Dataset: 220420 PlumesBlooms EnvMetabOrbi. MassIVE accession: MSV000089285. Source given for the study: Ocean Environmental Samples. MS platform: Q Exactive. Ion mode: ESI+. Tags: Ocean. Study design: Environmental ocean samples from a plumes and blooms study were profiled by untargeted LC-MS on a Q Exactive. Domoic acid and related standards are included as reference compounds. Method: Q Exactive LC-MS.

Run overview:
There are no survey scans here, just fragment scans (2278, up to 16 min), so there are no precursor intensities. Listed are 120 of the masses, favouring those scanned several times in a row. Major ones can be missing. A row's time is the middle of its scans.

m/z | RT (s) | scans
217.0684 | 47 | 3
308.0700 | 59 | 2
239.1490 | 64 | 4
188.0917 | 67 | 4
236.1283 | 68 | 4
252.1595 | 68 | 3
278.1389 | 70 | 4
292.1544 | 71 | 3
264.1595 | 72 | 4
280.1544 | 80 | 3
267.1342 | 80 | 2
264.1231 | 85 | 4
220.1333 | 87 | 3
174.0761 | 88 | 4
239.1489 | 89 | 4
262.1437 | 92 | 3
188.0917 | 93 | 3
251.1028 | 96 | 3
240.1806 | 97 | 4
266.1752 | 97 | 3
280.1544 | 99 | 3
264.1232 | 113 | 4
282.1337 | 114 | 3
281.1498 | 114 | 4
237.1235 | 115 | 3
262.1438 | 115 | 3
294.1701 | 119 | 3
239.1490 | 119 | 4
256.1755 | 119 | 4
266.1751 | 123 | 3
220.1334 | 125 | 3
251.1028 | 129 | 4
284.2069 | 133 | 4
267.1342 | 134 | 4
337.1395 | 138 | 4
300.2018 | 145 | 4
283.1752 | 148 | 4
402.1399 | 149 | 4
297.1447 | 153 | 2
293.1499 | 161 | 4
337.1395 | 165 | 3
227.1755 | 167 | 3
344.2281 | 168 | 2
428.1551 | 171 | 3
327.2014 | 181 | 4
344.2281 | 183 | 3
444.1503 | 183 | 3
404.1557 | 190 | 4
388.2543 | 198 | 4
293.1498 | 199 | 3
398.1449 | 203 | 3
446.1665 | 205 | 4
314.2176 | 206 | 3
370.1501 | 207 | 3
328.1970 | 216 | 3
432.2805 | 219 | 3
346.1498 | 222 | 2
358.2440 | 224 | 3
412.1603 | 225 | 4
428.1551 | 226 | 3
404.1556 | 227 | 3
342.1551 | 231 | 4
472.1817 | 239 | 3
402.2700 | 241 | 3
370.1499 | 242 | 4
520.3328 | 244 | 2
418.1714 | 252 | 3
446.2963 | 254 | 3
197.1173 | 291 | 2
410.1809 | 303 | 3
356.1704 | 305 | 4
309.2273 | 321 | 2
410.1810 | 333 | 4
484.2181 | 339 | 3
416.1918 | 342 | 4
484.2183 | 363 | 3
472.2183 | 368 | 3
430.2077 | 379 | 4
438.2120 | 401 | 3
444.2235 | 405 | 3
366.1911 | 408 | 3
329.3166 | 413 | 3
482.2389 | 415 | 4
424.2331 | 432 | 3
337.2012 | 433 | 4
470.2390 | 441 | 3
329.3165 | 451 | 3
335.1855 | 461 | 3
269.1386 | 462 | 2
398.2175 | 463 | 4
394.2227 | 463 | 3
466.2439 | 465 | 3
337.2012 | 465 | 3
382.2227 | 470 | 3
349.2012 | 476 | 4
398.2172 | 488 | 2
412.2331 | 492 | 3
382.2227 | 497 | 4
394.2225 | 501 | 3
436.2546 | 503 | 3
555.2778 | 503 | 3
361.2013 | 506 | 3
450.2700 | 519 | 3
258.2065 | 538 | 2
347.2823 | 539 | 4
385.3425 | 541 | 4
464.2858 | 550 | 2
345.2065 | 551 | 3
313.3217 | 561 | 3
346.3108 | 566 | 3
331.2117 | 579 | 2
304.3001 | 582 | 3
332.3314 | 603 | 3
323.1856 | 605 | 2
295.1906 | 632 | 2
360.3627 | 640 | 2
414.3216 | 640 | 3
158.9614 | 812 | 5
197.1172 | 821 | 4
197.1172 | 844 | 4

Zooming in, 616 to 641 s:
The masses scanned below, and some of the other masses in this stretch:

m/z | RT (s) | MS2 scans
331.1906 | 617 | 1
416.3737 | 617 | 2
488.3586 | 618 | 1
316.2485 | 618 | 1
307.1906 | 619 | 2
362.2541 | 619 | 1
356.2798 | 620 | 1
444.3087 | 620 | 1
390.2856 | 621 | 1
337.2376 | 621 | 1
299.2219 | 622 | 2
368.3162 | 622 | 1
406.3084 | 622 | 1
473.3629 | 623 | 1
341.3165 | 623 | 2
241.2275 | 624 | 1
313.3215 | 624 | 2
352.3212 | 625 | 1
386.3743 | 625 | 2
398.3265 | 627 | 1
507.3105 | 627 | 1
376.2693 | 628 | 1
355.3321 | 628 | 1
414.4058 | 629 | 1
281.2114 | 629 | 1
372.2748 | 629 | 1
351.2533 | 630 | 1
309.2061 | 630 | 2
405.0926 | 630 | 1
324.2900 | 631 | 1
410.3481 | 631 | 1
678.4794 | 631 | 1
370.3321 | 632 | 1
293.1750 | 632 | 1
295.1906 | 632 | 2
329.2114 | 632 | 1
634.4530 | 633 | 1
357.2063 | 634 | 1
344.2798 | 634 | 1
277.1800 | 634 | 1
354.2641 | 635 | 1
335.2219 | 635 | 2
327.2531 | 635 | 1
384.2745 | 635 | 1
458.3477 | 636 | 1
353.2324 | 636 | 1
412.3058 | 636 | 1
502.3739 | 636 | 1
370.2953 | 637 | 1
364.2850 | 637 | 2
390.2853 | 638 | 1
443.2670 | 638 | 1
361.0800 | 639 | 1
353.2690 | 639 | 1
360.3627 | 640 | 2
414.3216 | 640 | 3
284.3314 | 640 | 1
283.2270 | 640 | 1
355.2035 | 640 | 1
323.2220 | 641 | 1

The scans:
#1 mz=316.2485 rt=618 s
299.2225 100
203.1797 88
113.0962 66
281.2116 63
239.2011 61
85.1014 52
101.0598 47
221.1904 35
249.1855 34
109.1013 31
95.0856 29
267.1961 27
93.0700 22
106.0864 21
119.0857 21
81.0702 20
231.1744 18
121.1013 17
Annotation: The ion is C17H34NO4+. Confidence 1.00.
Fragment ions: 81.0702: C6H9+; 85.1014: C6H13+; 93.0700: C7H9+; 95.0856: C7H11+; 101.0598: C5H9O2+; 109.1013: C8H13+; 113.0962: C7H13O+; 119.0857: C9H11+; 121.1013: C9H13+; 203.1797: C15H23+; 221.1904: C15H25O+; 231.1744: C16H23O+; 239.2011: C15H27O2+ (loss of C2H7NO2); 249.1855: C16H25O2+; 267.1961: C16H27O3+; 281.2116: C17H29O3+ (loss of H2O + NH3); 299.2225: C17H31O4+ (loss of NH3)

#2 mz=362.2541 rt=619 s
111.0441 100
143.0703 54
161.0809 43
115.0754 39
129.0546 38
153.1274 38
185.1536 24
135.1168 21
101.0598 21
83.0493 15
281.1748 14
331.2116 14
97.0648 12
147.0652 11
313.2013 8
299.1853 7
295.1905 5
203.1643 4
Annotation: The ion is C18H36NO6+. Confidence 1.00. Class: Fatty Acyls.
Fragment ions: 83.0493: C5H7O+; 97.0648: C6H9O+; 101.0598: C5H9O2+; 111.0441: C6H7O2+; 115.0754: C6H11O2+; 129.0546: C6H9O3+; 135.1168: C10H15+; 143.0703: C7H11O3+; 147.0652: C6H11O4+; 153.1274: C10H17O+; 161.0809: C7H13O4+; 185.1536: C11H21O2+; 281.1748: C16H25O4+; 295.1905: C17H27O4+; 299.1853: C16H27O5+; 313.2013: C17H29O5+; 331.2116: C17H31O6+ (loss of CH5N)

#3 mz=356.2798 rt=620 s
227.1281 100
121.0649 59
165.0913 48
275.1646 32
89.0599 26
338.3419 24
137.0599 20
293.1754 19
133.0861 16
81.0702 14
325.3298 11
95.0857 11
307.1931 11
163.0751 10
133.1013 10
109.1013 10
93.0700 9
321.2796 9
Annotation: Likely formula C20H34O4 ([M+NH4]+, ion C20H38NO4+). Confidence 0.92.
Fragment ions: 81.0702: C6H9+; 93.0700: C7H9+; 95.0857: C7H11+; 109.1013: C8H13+; 121.0649: C8H9O+; 133.1013: C10H13+; 137.0599: C8H9O2+; 163.0751: C10H11O2+; 165.0913: C10H13O2+; 227.1281: C12H19O4+

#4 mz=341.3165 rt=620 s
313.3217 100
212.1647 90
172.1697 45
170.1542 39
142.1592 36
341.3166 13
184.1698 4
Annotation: The ion is C20H41N2O2+. Confidence 1.00.
Fragment ions: 142.1592: C9H20N+; 170.1542: C10H20NO+; 172.1697: C10H22NO+; 184.1698: C11H22NO+; 212.1647: C12H22NO2+; 313.3217: C19H41N2O+ (loss of CO); 341.3166: C20H41N2O2+ (precursor)

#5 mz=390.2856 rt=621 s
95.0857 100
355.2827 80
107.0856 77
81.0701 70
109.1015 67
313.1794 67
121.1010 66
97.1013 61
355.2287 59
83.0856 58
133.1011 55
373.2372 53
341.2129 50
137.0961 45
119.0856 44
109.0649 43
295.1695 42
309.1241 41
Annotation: Ion formula probably C20H40NO6+. This ion alone may not settle the call. Confidence 0.66.
Fragment ions: 81.0701: C6H9+; 83.0856: C6H11+; 95.0857: C7H11+; 97.1013: C7H13+; 107.0856: C8H11+; 109.0649: C7H9O+; 109.1015: C8H13+; 119.0856: C9H11+; 121.1010: C9H13+; 133.1011: C10H13+; 137.0961: C9H13O+

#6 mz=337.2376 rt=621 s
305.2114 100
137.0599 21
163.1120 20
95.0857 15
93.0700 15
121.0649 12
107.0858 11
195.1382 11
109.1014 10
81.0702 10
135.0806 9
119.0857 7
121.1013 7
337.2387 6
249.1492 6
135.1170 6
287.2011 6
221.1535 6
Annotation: The ion is C20H33O4+. Confidence 1.00.
Fragment ions: 81.0702: C6H9+; 93.0700: C7H9+; 95.0857: C7H11+; 107.0858: C8H11+; 109.1014: C8H13+; 119.0857: C9H11+; 121.0649: C8H9O+; 121.1013: C9H13+; 135.0806: C9H11O+; 135.1170: C10H15+; 137.0599: C8H9O2+; 163.1120: C11H15O+; 195.1382: C12H19O2+; 221.1535: C14H21O2+; 249.1492: C15H21O3+ (loss of C5H12O); 287.2011: C19H27O2+; 305.2114: C19H29O3+ (loss of CH4O); 337.2387: C20H33O4+ (precursor)

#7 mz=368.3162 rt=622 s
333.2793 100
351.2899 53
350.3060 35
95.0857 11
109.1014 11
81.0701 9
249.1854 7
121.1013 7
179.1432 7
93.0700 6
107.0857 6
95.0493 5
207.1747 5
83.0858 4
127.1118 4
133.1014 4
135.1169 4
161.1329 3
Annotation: The ion is C22H42NO3+. Confidence 1.00.
Fragment ions: 81.0701: C6H9+; 83.0858: C6H11+; 93.0700: C7H9+; 95.0493: C6H7O+; 95.0857: C7H11+; 107.0857: C8H11+; 109.1014: C8H13+; 121.1013: C9H13+; 179.1432: C12H19O+; 207.1747: C14H23O+; 333.2793: C22H37O2+ (loss of H2O + NH3); 350.3060: C22H40NO2+ (loss of H2O); 351.2899: C22H39O3+ (loss of NH3)

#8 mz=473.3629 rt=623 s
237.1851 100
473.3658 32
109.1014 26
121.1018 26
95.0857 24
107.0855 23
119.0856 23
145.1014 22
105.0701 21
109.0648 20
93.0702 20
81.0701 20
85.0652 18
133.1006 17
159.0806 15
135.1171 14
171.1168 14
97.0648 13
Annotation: The ion is C30H49O4+. Confidence 1.00.
Fragment ions: 81.0701: C6H9+; 85.0652: C5H9O+; 93.0702: C7H9+; 95.0857: C7H11+; 97.0648: C6H9O+; 105.0701: C8H9+; 107.0855: C8H11+; 109.0648: C7H9O+; 109.1014: C8H13+; 119.0856: C9H11+; 121.1018: C9H13+; 133.1006: C10H13+; 135.1171: C10H15+; 145.1014: C11H13+; 159.0806: C11H11O+; 171.1168: C13H15+; 237.1851: C15H25O2+; 473.3658: C30H49O4+ (precursor)

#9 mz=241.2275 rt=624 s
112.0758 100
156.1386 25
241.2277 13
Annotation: The ion is C14H29N2O+. Confidence 0.99.
Ranked candidates for C14H28N2O [M+H]+: N,N-dibutylpiperidine-1-carboxamide, CCCCN(CCCC)C(=O)N1CCCCC1: 0.30; something else: 0.70
Fragment ions: 112.0758: C6H10NO+; 156.1386: C9H18NO+ (loss of C5H11N); 241.2277: C14H29N2O+ (precursor)

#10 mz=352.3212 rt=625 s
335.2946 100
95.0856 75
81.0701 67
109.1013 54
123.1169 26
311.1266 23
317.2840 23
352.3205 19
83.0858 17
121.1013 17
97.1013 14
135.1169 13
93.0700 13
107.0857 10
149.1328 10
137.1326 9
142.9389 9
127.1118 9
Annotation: The ion is C22H42NO2+. Confidence 1.00.
Fragment ions: 81.0701: C6H9+; 83.0858: C6H11+; 93.0700: C7H9+; 95.0856: C7H11+; 97.1013: C7H13+; 107.0857: C8H11+; 109.1013: C8H13+; 121.1013: C9H13+; 123.1169: C9H15+; 127.1118: C8H15O+; 135.1169: C10H15+; 137.1326: C10H17+; 149.1328: C11H17+; 317.2840: C22H37O+ (loss of H2O + NH3); 335.2946: C22H39O2+ (loss of NH3); 352.3205: C22H42NO2+ (precursor)

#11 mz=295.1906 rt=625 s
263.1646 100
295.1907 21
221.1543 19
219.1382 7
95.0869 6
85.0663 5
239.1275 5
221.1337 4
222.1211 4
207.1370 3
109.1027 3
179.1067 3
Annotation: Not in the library, but it fragments like Methyl jasmonate (CCC=CCC1C(=O)CCC1CC(=O)OC) offset by +70.0419 = +C4H6O. Likely C17H26O4, observed as [M+H]+. The scaffold is a hypothesis.
Fragment ions: 179.1067: C11H15O2+; 219.1382: C14H19O2+ (loss of C3H8O2); 221.1543: C14H21O2+ (loss of C3H6O2); 239.1275: C13H19O4+ (loss of C4H8); 263.1646: C16H23O3+ (loss of CH4O); 295.1907: C17H27O4+ (precursor)

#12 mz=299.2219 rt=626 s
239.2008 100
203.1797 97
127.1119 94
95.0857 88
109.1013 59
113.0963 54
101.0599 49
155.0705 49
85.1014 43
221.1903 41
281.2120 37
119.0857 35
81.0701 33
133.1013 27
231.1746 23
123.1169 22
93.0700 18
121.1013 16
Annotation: The ion is C17H31O4+. Confidence 1.00.
Fragment ions: 81.0701: C6H9+; 85.1014: C6H13+; 93.0700: C7H9+; 95.0857: C7H11+; 101.0599: C5H9O2+; 109.1013: C8H13+; 113.0963: C7H13O+; 119.0857: C9H11+; 121.1013: C9H13+; 123.1169: C9H15+; 127.1119: C8H15O+; 133.1013: C10H13+; 155.0705: C8H11O3+; 203.1797: C15H23+; 221.1903: C15H25O+ (loss of C2H6O3); 231.1746: C16H23O+; 239.2008: C15H27O2+ (loss of C2H4O2); 281.2120: C17H29O3+ (loss of H2O)

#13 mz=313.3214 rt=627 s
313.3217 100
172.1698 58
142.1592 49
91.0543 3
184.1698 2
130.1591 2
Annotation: Likely formula C19H40N2O ([M+H]+, ion C19H41N2O+). Confidence 1.00. Class: Carboxylic acids and derivatives.
Ranked candidates for C19H40N2O [M+H]+: CCCCCCCCNCCC(=O)NCCCCCCCC (in silico): 0.10; something else: 0.90
Fragment ions: 91.0543: C7H7+; 142.1592: C9H20N+; 172.1698: C10H22NO+; 313.3217: C19H41N2O+ (precursor)

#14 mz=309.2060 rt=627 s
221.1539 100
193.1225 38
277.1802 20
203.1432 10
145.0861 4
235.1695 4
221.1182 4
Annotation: The ion is C18H29O4+. Confidence 0.98.
Fragment ions: 193.1225: C12H17O2+; 203.1432: C14H19O+; 221.1539: C14H21O2+ (loss of C4H8O2); 277.1802: C17H25O3+ (loss of CH4O)

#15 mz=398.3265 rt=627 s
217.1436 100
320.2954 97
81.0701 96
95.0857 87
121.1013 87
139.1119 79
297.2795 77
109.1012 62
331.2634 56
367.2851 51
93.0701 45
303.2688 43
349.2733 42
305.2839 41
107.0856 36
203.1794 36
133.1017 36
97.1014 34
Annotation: The ion is C23H44NO4+. Confidence 0.99.
Fragment ions: 81.0701: C6H9+; 93.0701: C7H9+; 95.0857: C7H11+; 97.1014: C7H13+; 107.0856: C8H11+; 109.1012: C8H13+; 121.1013: C9H13+; 133.1017: C10H13+; 139.1119: C9H15O+; 203.1794: C15H23+; 217.1436: C11H21O4+; 297.2795: C19H37O2+; 303.2688: C21H35O+; 305.2839: C21H37O+ (loss of C2H7NO3); 320.2954: C21H38NO+ (loss of C2H6O3); 331.2634: C22H35O2+; 349.2733: C22H37O3+; 367.2851: C22H39O4+ (loss of CH5N)

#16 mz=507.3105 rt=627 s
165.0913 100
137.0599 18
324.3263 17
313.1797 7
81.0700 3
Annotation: Ion formula probably C32H43O5+. Confidence 0.55.
Fragment ions: 137.0599: C8H9O2+; 165.0913: C10H13O2+; 313.1797: C20H25O3+

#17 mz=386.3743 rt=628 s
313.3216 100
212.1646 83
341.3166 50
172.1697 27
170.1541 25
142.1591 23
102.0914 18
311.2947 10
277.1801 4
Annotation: Ion formula probably C22H48N3O2+. Confidence 0.85.
Fragment ions: 102.0914: C5H12NO+; 142.1591: C9H20N+; 170.1541: C10H20NO+; 172.1697: C10H22NO+; 212.1646: C12H22NO2+; 311.2947: C20H39O2+ (loss of C2H9N3); 313.3216: C19H41N2O+ (loss of C3H7NO); 341.3166: C20H41N2O2+ (loss of C2H7N)

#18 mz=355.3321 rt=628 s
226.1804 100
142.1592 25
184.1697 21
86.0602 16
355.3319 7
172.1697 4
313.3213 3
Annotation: Likely formula C21H42N2O2 ([M+H]+, ion C21H43N2O2+). Confidence 0.90. Class: Carboxylic acids and derivatives.
Fragment ions: 86.0602: C4H8NO+; 142.1592: C9H20N+; 172.1697: C10H22NO+; 184.1697: C11H22NO+; 226.1804: C13H24NO2+; 355.3319: C21H43N2O2+ (precursor)

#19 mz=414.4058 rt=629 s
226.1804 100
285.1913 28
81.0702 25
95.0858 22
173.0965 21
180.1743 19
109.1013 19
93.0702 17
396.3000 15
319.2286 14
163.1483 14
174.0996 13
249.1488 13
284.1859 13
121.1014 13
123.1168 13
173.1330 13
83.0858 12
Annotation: Fragments with one fitting formula: 173.1330 C13H17+, 163.1483 C12H19+, 123.1168 C9H15+, 121.1014 C9H13+, 109.1013 C8H13+, 95.0858 C7H11+, 93.0702 C7H9+, 83.0858 C6H11+, 81.0702 C6H9+. Candidate ion formulas, none certain: C24H52N3O2+, score 0.14. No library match.

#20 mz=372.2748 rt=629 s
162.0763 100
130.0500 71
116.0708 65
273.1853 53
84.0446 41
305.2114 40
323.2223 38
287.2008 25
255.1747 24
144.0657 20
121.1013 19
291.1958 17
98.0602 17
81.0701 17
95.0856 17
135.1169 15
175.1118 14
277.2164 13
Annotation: Likely formula C20H37NO5 ([M+H]+, ion C20H38NO5+). Confidence 0.95. Class: Carboxylic acids and derivatives.
Fragment ions: 81.0701: C6H9+; 84.0446: C4H6NO+; 95.0856: C7H11+; 98.0602: C5H8NO+; 116.0708: C5H10NO2+; 121.1013: C9H13+; 130.0500: C5H8NO3+; 135.1169: C10H15+; 144.0657: C6H10NO3+; 162.0763: C6H12NO4+; 175.1118: C12H15O+; 255.1747: C18H23O+; 273.1853: C18H25O2+; 277.2164: C18H29O2+; 287.2008: C19H27O2+; 291.1958: C18H27O3+; 305.2114: C19H29O3+; 323.2223: C19H31O4+

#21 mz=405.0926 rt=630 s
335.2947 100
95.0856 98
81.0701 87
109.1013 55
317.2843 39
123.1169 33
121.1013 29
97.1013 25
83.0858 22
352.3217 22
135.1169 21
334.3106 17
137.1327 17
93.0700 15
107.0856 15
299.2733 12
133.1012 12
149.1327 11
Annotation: Fragments with one fitting formula: 149.1327 C11H17+, 137.1327 C10H17+, 135.1169 C10H15+, 133.1012 C10H13+, 123.1169 C9H15+, 121.1013 C9H13+, 109.1013 C8H13+, 107.0856 C8H11+, 97.1013 C7H13+, 95.0856 C7H11+, 93.0700 C7H9+, 83.0858 C6H11+, 81.0701 C6H9+. Formula: undetermined. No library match.

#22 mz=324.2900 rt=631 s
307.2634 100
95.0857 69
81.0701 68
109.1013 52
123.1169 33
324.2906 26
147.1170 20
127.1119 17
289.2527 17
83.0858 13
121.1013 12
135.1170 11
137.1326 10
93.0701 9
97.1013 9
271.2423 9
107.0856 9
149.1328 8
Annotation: The ion is C20H38NO2+. Confidence 1.00.
Fragment ions: 81.0701: C6H9+; 83.0858: C6H11+; 93.0701: C7H9+; 95.0857: C7H11+; 97.1013: C7H13+; 107.0856: C8H11+; 109.1013: C8H13+; 121.1013: C9H13+; 123.1169: C9H15+; 127.1119: C8H15O+; 135.1170: C10H15+; 137.1326: C10H17+; 147.1170: C11H15+; 149.1328: C11H17+; 271.2423: C20H31+ (loss of 2 H2O + NH3); 289.2527: C20H33O+ (loss of H2O + NH3); 307.2634: C20H35O2+ (loss of NH3); 324.2906: C20H38NO2+ (precursor)

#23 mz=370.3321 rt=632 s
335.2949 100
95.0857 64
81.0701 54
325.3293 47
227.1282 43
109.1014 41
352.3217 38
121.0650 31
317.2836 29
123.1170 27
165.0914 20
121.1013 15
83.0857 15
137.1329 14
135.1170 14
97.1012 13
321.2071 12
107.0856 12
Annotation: The ion is C22H44NO3+. Confidence 0.99.
Fragment ions: 81.0701: C6H9+; 83.0857: C6H11+; 95.0857: C7H11+; 97.1012: C7H13+; 107.0856: C8H11+; 109.1014: C8H13+; 121.0650: C8H9O+; 121.1013: C9H13+; 123.1170: C9H15+; 135.1170: C10H15+; 137.1329: C10H17+; 165.0914: C10H13O2+; 317.2836: C22H37O+ (loss of 2 H2O + NH3); 335.2949: C22H39O2+ (loss of H2O + NH3); 352.3217: C22H42NO2+ (loss of H2O)

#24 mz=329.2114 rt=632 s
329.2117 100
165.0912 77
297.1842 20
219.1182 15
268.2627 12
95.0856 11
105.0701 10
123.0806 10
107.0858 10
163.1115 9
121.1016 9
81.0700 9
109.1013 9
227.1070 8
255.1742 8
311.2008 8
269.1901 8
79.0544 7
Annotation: The ion is C21H29O3+. Confidence 1.00.
Fragment ions: 79.0544: C6H7+; 81.0700: C6H9+; 95.0856: C7H11+; 105.0701: C8H9+; 107.0858: C8H11+; 109.1013: C8H13+; 121.1016: C9H13+; 123.0806: C8H11O+; 163.1115: C11H15O+; 165.0912: C10H13O2+; 227.1070: C15H15O2+; 255.1742: C18H23O+ (loss of C3H6O2); 269.1901: C19H25O+ (loss of C2H4O2); 297.1842: C20H25O2+ (loss of CH4O); 311.2008: C21H27O2+ (loss of H2O); 329.2117: C21H29O3+ (precursor)

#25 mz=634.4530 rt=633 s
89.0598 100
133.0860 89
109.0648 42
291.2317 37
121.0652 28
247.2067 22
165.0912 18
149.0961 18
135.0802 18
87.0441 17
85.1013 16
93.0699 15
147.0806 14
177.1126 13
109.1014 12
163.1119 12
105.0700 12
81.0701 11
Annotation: Level 3: C33H60O10 | [M+NH4]+ | Nonoxynol-9 or isomer | C(COCCOCCO)OCCOCCOCCOCCOCCOCCOc1ccc(CCCCCCCCC)cc1. Class: Benzenoids > Phenol ethers.
Fragment ions: 85.1013: C6H13+; 87.0441: C4H7O2+; 89.0598: C4H9O2+; 93.0699: C7H9+; 121.0652: C8H9O+; 133.0860: C6H13O3+; 135.0802: C9H11O+; 147.0806: C10H11O+; 149.0961: C10H13O+; 163.1119: C11H15O+; 165.0912: C10H13O2+; 177.1126: C8H17O4+; 247.2067: C17H27O+; 291.2317: C19H31O2+

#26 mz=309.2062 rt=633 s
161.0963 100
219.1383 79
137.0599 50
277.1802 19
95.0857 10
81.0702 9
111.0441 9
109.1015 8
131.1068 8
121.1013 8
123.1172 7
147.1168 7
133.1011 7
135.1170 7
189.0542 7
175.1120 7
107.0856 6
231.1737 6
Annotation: Likely formula C18H28O4 ([M+H]+, ion C18H29O4+). Confidence 0.78.
Fragment ions: 81.0702: C6H9+; 95.0857: C7H11+; 107.0856: C8H11+; 109.1015: C8H13+; 111.0441: C6H7O2+; 121.1013: C9H13+; 123.1172: C9H15+; 131.1068: C7H15O2+; 133.1011: C10H13+; 135.1170: C10H15+; 137.0599: C8H9O2+; 147.1168: C11H15+; 161.0963: C11H13O+; 175.1120: C12H15O+; 219.1383: C14H19O2+ (loss of C4H10O2); 231.1737: C16H23O+ (loss of C2H6O3); 277.1802: C17H25O3+ (loss of CH4O)

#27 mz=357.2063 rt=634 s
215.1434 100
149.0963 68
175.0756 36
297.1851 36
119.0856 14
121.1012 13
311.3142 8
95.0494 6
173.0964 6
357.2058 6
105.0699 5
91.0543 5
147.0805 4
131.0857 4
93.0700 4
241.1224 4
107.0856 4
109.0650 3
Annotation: The ion is C22H29O4+. Confidence 0.99. Class: Prenol lipids.
Fragment ions: 91.0543: C7H7+; 93.0700: C7H9+; 95.0494: C6H7O+; 105.0699: C8H9+; 119.0856: C9H11+; 121.1012: C9H13+; 131.0857: C10H11+; 147.0805: C10H11O+; 149.0963: C10H13O+; 173.0964: C12H13O+; 175.0756: C11H11O2+; 215.1434: C15H19O+; 241.1224: C16H17O2+; 297.1851: C20H25O2+ (loss of C2H4O2); 357.2058: C22H29O4+ (precursor)

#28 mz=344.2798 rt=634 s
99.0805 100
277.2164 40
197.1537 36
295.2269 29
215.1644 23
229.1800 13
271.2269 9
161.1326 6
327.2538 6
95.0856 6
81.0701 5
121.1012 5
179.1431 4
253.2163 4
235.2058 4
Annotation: The ion is C19H38NO4+. Confidence 0.99.
Fragment ions: 81.0701: C6H9+; 95.0856: C7H11+; 99.0805: C6H11O+; 121.1012: C9H13+; 161.1326: C12H17+; 179.1431: C12H19O+; 197.1537: C12H21O2+; 215.1644: C12H23O3+; 229.1800: C13H25O3+; 271.2269: C16H31O3+ (loss of C3H7NO); 277.2164: C18H29O2+; 295.2269: C18H31O3+; 327.2538: C19H35O4+ (loss of NH3)

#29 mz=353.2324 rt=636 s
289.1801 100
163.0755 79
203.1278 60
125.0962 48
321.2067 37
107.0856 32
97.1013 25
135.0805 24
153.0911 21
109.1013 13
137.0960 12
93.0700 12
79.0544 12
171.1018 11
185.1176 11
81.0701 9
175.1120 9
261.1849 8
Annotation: The ion is C20H33O5+. Confidence 1.00. Class: Fatty Acyls.
Fragment ions: 79.0544: C6H7+; 81.0701: C6H9+; 93.0700: C7H9+; 97.1013: C7H13+; 107.0856: C8H11+; 109.1013: C8H13+; 125.0962: C8H13O+; 135.0805: C9H11O+; 137.0960: C9H13O+; 153.0911: C9H13O2+; 163.0755: C10H11O2+; 171.1018: C9H15O3+; 175.1120: C12H15O+; 185.1176: C10H17O3+; 203.1278: C10H19O4+; 261.1849: C17H25O2+ (loss of C3H8O3); 289.1801: C18H25O3+; 321.2067: C19H29O4+ (loss of CH4O)

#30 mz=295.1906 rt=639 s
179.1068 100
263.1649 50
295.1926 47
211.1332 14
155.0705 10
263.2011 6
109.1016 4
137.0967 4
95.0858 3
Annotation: Likely formula C17H26O4 ([M+H]+, ion C17H27O4+). Confidence 0.89.
Fragment ions: 155.0705: C8H11O3+; 179.1068: C11H15O2+; 211.1332: C12H19O3+ (loss of C5H8O); 263.1649: C16H23O3+ (loss of CH4O); 295.1926: C17H27O4+ (precursor)

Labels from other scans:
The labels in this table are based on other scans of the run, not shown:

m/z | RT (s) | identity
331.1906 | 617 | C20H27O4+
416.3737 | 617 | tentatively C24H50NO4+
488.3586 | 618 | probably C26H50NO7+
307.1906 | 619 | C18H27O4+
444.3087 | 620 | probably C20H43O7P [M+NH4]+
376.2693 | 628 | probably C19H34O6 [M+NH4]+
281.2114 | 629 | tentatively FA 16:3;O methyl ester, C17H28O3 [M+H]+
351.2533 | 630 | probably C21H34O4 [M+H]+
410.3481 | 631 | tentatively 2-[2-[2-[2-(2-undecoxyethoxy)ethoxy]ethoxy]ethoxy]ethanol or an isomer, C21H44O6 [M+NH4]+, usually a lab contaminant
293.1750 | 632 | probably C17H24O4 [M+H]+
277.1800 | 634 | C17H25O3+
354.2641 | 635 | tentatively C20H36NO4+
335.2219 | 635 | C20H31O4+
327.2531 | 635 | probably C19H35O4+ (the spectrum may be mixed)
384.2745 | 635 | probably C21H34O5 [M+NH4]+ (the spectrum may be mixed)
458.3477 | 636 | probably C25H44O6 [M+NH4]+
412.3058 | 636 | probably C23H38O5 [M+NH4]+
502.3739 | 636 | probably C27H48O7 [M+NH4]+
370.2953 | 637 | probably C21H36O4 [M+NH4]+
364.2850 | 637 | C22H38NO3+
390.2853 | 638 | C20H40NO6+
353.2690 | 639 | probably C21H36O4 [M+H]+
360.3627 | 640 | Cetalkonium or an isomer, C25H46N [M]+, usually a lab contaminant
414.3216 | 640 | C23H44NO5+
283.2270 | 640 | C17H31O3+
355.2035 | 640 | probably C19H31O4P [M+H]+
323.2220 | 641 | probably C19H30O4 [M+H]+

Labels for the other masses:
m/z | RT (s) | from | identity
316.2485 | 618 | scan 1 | C17H34NO4+
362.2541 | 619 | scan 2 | C18H36NO6+
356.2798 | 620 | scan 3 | probably C20H34O4 [M+NH4]+
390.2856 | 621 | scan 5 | tentatively C20H40NO6+
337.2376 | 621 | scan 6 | C20H33O4+
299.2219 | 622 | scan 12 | C17H31O4+
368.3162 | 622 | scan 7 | C22H42NO3+
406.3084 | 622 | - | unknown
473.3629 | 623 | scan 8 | C30H49O4+
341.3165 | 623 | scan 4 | C20H41N2O2+
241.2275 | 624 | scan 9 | C14H29N2O+
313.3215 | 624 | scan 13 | probably C19H40N2O [M+H]+
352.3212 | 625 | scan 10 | C22H42NO2+
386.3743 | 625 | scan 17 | tentatively C22H48N3O2+
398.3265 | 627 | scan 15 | C23H44NO4+
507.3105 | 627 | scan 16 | tentatively C32H43O5+
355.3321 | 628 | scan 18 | probably C21H42N2O2 [M+H]+
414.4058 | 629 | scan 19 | unknown
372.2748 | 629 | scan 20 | probably C20H37NO5 [M+H]+
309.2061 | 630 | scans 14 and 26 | probably C18H28O4 [M+H]+
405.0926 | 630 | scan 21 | unknown
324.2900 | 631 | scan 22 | C20H38NO2+
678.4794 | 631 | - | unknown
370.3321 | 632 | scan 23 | C22H44NO3+
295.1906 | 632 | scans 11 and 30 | probably C17H26O4 [M+H]+
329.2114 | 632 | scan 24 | C21H29O3+
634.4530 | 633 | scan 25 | tentatively Nonoxynol-9 or an isomer, C33H60O10 [M+NH4]+, usually a lab contaminant
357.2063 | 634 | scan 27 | C22H29O4+
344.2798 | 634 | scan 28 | C19H38NO4+
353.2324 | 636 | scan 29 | C20H33O5+
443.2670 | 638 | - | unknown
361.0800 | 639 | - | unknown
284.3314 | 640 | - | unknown